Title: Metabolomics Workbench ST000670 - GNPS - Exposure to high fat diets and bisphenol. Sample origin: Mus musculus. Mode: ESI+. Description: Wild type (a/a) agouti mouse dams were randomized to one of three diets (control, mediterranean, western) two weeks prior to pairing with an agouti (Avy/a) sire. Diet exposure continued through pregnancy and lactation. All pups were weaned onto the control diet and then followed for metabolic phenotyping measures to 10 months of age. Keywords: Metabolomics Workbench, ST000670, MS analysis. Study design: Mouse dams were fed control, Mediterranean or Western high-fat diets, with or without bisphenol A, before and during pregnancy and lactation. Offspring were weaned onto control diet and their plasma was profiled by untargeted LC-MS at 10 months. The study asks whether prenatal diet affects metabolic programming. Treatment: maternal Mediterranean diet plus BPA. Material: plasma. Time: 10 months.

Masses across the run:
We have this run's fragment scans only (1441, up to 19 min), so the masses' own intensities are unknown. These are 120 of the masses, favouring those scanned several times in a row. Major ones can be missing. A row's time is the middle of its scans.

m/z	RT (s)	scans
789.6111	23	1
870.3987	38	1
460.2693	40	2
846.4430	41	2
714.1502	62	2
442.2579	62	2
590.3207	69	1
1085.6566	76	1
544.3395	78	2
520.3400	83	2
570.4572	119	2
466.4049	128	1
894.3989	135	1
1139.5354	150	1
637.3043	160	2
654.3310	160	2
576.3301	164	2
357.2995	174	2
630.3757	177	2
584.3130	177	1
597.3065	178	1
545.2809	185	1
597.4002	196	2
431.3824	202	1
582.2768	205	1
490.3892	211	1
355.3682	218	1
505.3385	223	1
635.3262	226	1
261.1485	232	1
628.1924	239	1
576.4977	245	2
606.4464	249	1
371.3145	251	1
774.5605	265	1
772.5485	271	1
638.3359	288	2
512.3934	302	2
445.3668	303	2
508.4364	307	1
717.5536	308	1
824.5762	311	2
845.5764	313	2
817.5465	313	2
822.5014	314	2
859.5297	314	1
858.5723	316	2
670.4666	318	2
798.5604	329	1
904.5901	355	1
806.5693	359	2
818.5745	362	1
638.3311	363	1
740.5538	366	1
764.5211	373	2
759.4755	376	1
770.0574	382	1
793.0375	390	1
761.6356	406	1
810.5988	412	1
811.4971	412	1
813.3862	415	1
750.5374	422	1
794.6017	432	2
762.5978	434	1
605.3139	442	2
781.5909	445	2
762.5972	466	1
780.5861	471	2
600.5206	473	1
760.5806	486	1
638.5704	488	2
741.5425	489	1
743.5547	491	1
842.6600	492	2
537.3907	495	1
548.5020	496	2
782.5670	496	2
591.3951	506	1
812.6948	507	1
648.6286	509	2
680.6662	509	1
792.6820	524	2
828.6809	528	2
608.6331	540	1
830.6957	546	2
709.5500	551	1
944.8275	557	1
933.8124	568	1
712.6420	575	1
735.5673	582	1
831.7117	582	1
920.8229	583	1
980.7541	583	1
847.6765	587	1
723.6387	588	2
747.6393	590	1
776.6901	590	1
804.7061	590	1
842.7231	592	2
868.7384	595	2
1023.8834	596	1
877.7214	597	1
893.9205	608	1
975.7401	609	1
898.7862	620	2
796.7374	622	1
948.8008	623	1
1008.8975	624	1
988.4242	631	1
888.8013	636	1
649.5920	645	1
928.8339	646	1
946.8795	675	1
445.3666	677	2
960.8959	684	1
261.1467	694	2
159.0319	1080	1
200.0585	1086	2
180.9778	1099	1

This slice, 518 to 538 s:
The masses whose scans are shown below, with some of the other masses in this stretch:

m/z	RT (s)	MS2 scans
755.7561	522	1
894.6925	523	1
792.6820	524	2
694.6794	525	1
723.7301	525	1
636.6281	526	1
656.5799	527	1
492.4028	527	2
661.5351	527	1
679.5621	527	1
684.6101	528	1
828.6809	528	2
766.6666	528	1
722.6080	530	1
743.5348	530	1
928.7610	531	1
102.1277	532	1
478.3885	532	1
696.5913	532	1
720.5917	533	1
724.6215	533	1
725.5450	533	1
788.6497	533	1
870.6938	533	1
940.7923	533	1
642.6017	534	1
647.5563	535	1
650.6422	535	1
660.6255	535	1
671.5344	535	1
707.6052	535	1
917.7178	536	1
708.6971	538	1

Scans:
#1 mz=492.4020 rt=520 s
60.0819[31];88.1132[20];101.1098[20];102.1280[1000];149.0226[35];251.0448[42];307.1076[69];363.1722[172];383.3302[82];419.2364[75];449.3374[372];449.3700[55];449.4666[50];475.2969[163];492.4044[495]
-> Ion formula probably C30H54NO4+. This scan alone may not settle the call. (p = 0.75).
Annotated peaks:
492.4044 precursor
383.3302 C27H43O+
102.1280 C6H16N+

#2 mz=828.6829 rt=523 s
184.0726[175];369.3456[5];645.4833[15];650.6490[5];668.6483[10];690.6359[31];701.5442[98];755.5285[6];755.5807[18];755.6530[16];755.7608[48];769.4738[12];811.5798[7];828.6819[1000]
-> Level 3: PC O-40:2 | C48H94NO7P | [M+H]+.
Annotated peaks:
828.6819 precursor
701.5442 C40H78O7P+
645.4833 C36H70O7P+
184.0726 C5H15NO4P+

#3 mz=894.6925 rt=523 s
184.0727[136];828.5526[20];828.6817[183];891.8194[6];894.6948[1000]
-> Probably PC 44:4, C52H96NO8P, as [M+H]+. (p = 0.72).
Annotated peaks:
894.6948 precursor
828.6817 C48H95NO7P+
184.0727 C5H15NO4P+

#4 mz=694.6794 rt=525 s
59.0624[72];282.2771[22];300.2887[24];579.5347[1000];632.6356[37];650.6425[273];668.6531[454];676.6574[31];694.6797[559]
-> Likely inorganic or metal-containing ion. (p = 0.80)

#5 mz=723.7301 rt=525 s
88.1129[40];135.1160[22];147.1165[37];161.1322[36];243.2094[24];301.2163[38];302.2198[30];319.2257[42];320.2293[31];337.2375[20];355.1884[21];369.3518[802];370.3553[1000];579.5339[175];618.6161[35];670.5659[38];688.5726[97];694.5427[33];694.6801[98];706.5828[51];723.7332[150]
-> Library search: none. Candidate ion formulas, none certain: C46H95N2O3+ 0.12.

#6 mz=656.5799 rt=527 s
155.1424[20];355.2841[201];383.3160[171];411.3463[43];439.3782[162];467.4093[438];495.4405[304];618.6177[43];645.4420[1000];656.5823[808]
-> Level 3: TG 36:0 | C39H74O6 | [M+NH4]+.
Annotated peaks:
656.5823 precursor
495.4405 C31H59O4+
467.4093 C29H55O4+
439.3782 C27H51O4+
411.3463 C25H47O4+
383.3160 C23H43O4+
355.2841 C21H39O4+

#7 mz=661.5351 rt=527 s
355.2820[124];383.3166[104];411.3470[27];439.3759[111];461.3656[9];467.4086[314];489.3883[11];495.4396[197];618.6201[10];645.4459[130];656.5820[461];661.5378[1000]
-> Appears at about the same time as scan 6, and together they fit one molecule, C39H74O6, as [M+NH4]+ there and [M+Na]+ here. The ion is then C39H74NaO6+.
Annotated peaks:
661.5378 precursor
383.3166 C23H43O4+
355.2820 C19H40NaO4+

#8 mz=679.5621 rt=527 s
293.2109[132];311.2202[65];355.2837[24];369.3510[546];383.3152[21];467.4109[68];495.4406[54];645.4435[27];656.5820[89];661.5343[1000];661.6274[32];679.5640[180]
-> Ion formula probably C45H75O4+. Much of the strong signal is not assigned to this ion.

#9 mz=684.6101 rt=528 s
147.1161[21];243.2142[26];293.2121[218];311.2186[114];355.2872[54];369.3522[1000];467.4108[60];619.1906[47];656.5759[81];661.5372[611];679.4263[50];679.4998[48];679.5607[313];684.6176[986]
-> Ion formula probably C41H82NO6+.
Annotated peaks:
684.6176 precursor
467.4108 C29H55O4+
369.3522 C27H45+
293.2121 C18H29O3+

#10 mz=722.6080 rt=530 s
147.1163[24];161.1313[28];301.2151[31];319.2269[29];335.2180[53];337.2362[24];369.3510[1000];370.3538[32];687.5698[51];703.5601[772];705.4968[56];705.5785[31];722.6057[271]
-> Likely formula C47H76O4 ([M+NH4]+, ion C47H80NO4+). (p = 0.86). Class: Steroids and steroid derivatives.
Annotated peaks:
722.6057 precursor
687.5698 C47H75O3+
369.3510 C27H45+

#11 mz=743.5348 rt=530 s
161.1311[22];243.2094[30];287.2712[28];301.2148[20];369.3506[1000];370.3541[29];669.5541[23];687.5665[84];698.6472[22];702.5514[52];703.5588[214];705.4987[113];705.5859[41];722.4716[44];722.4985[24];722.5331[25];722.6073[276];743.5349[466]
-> Appears at about the same time as scan 10, and together they fit one molecule, C47H76O4, as [M+NH4]+ there and [M+K]+ here. Tentatively the lipid CE 20:4;O2 (C47H76O4, [M+K]+). Another ion of the same compound would help confirm this. (p = 0.68).
Annotated peaks:
743.5349 precursor
369.3506 C27H45+

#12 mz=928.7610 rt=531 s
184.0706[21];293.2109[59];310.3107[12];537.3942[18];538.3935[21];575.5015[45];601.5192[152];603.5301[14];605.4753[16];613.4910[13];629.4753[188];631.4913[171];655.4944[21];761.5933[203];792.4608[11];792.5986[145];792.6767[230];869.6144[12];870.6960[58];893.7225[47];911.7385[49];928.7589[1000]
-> Ion formula probably C55H103NNaO8+. Another ion of the same compound would help confirm this. (p = 0.83).
Annotated peaks:
928.7589 precursor
870.6960 C52H95NaO8+•
655.4944 C39H68NaO6+
629.4753 C37H66NaO6+
603.5301 C37H72NaO4+
310.3107 C20H40NO+
293.2109 C18H29O3+

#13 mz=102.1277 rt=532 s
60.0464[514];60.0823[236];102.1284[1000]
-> Ion formula probably C6H16N+.

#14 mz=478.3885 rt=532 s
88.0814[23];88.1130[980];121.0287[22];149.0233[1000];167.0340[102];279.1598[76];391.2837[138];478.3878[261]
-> Ion formula probably C29H52NO4+. (p = 0.83).
Annotated peaks:
478.3878 precursor
391.2837 C24H39O4+
279.1598 C16H23O4+
167.0340 C8H7O4+
149.0233 C8H5O3+
88.1130 C5H14N+

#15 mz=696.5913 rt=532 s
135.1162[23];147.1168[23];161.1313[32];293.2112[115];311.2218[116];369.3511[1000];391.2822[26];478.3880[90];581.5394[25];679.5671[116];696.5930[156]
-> Likely formula C45H74O4 ([M+NH4]+, ion C45H78NO4+). (p = 0.98).
Annotated peaks:
696.5930 precursor
679.5671 C45H75O4+
478.3880 C29H52NO4+
369.3511 C27H45+
311.2218 C18H31O4+
293.2112 C18H29O3+

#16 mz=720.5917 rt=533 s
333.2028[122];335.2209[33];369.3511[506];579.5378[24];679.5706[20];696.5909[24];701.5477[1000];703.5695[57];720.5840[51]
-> Ion formula probably C47H78NO4+. Much of the strong signal is not assigned to this ion.

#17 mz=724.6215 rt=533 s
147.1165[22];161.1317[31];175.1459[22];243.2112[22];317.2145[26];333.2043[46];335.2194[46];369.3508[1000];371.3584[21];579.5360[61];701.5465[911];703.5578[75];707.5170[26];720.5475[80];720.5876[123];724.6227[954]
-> Ion formula probably C47H82NO4+.

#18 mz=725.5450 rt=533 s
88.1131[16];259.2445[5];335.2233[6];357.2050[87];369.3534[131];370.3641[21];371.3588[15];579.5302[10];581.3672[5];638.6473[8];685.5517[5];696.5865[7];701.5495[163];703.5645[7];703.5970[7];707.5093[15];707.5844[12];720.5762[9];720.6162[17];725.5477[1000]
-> Ion formula probably C47H74NaO4+. Another ion of the same compound would help confirm this. (p = 0.86).
Annotated peaks:
725.5477 precursor
369.3534 C27H45+

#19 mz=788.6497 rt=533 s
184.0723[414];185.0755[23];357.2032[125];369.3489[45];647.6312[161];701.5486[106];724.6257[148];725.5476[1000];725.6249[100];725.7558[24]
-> Ion formula C45H91NO7P+; adduct and structure open.

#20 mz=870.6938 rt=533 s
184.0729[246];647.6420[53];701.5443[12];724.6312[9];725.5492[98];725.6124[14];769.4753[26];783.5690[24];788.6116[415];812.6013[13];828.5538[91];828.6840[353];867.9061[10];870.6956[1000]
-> Fragments are those of a phosphatidylcholine. Mass fits PC 42:2, C50H96NO8P, as [M+H]+.
Annotated peaks:
870.6956 precursor
828.6840 C48H95NO7P+
788.6116 C48H85O6P+•
725.5492 C42H78O7P+
184.0729 C5H15NO4P+

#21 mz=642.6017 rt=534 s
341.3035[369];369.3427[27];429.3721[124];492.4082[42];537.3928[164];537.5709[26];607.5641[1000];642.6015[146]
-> The fragments point to diacylglycerol: DG 18:0_18:0, C39H76O5, [M+NH4]+.
Annotated peaks:
642.6015 precursor
607.5641 C39H75O4+
341.3035 C21H41O3+

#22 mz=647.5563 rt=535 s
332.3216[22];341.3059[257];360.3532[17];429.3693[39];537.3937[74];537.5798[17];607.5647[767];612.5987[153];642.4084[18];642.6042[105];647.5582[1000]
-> Comes out with scan 21, and together they fit one molecule, C39H76O5, as [M+NH4]+ there and [M+Na]+ here. So this ion is probably C39H76NaO5+.
Annotated peaks:
647.5582 precursor
429.3693 C27H50NaO2+
341.3059 C21H41O3+

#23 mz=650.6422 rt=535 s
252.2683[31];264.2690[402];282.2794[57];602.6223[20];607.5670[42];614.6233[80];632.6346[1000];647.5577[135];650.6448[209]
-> Lipid: Cer 18:1;O2/24:0 (C42H83NO3, [M+H]+).
Annotated peaks:
650.6448 precursor
632.6346 C42H82NO2+
614.6233 C42H80NO+
282.2794 C18H36NO+
264.2690 C18H34N+

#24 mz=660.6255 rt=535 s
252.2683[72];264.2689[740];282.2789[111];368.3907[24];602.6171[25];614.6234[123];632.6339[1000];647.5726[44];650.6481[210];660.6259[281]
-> Ion formula probably C41H83NNaO3+. (p = 0.88). Class: Sphingolipids. Another ion of the same compound would help confirm this.
Annotated peaks:
660.6259 precursor
632.6339 C40H83NNaO2+
614.6234 C40H81NNaO+
282.2789 C18H36NO+
264.2689 C18H34N+
252.2683 C17H34N+

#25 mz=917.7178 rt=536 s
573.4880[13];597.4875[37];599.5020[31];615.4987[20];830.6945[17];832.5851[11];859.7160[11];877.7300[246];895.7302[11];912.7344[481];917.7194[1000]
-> Ion formula probably C57H98NaO7+. Another ion of the same compound would help confirm this.

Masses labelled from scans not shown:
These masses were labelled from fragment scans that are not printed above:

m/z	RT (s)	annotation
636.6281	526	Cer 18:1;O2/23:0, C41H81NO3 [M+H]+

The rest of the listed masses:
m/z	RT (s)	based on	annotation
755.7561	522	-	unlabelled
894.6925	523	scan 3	likely PC 44:4, C52H96NO8P [M+H]+
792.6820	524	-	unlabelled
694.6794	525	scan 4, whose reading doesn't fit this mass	unlabelled
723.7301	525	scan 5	unlabelled
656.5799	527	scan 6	TG 36:0, C39H74O6 [M+NH4]+
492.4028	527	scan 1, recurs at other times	tentatively C30H54NO4+ (perhaps background, or a peak's tail)
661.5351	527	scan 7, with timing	probably [M+Na]+ of the molecule that gives 656.5799 (TG 36:0)
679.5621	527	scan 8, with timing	probably [M+H]+ of the molecule that gives 696.5913 (C45H74O4)
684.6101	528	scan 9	tentatively C41H82NO6+
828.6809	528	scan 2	PC O-40:2, C48H94NO7P [M+H]+
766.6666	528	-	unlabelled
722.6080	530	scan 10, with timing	probably [M+NH4]+ of the molecule that gives 743.5348 (tentatively CE 20:4;O2)
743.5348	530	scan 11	tentatively CE 20:4;O2, C47H76O4 [M+K]+
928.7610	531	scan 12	tentatively C55H103NNaO8+
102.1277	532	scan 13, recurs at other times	tentatively C6H16N+ (perhaps background, or a peak's tail)
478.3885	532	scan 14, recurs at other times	tentatively C29H52NO4+ (perhaps background, or a peak's tail)
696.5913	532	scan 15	probably C45H74O4 [M+NH4]+
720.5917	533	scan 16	tentatively C47H78NO4+ (the spectrum may be mixed)
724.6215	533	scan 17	tentatively C47H82NO4+
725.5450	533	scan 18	tentatively C47H74NaO4+
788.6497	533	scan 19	probably C45H91NO7P+
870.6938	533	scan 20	PC 42:2, C50H96NO8P [M+H]+
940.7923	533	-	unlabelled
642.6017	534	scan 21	DG 18:0_18:0, C39H76O5 [M+NH4]+
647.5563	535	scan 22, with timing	probably [M+Na]+ of the molecule that gives 642.6017 (DG 18:0_18:0)
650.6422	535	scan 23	Cer 18:1;O2/24:0, C42H83NO3 [M+H]+
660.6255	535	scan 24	tentatively C41H83NNaO3+
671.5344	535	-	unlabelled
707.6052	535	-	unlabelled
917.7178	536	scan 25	tentatively C57H98NaO7+
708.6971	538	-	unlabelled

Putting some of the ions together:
- At 527 s, 2 masses probably come from one molecule, TG 36:0 (C39H74O6): 656.5799 [M+NH4]+ and 661.5351 [M+Na]+.
- At 530 s, 2 masses probably come from one molecule, tentatively CE 20:4;O2 (C47H76O4): 743.5348 [M+K]+ and 722.6080 [M+NH4]+.
- At 532 s, 2 masses probably come from one molecule, C45H74O4: 696.5913 [M+NH4]+ and 679.5621 [M+H]+.
- At 534 s, 2 masses probably come from one molecule, DG 18:0_18:0 (C39H76O5): 642.6017 [M+NH4]+ and 647.5563 [M+Na]+.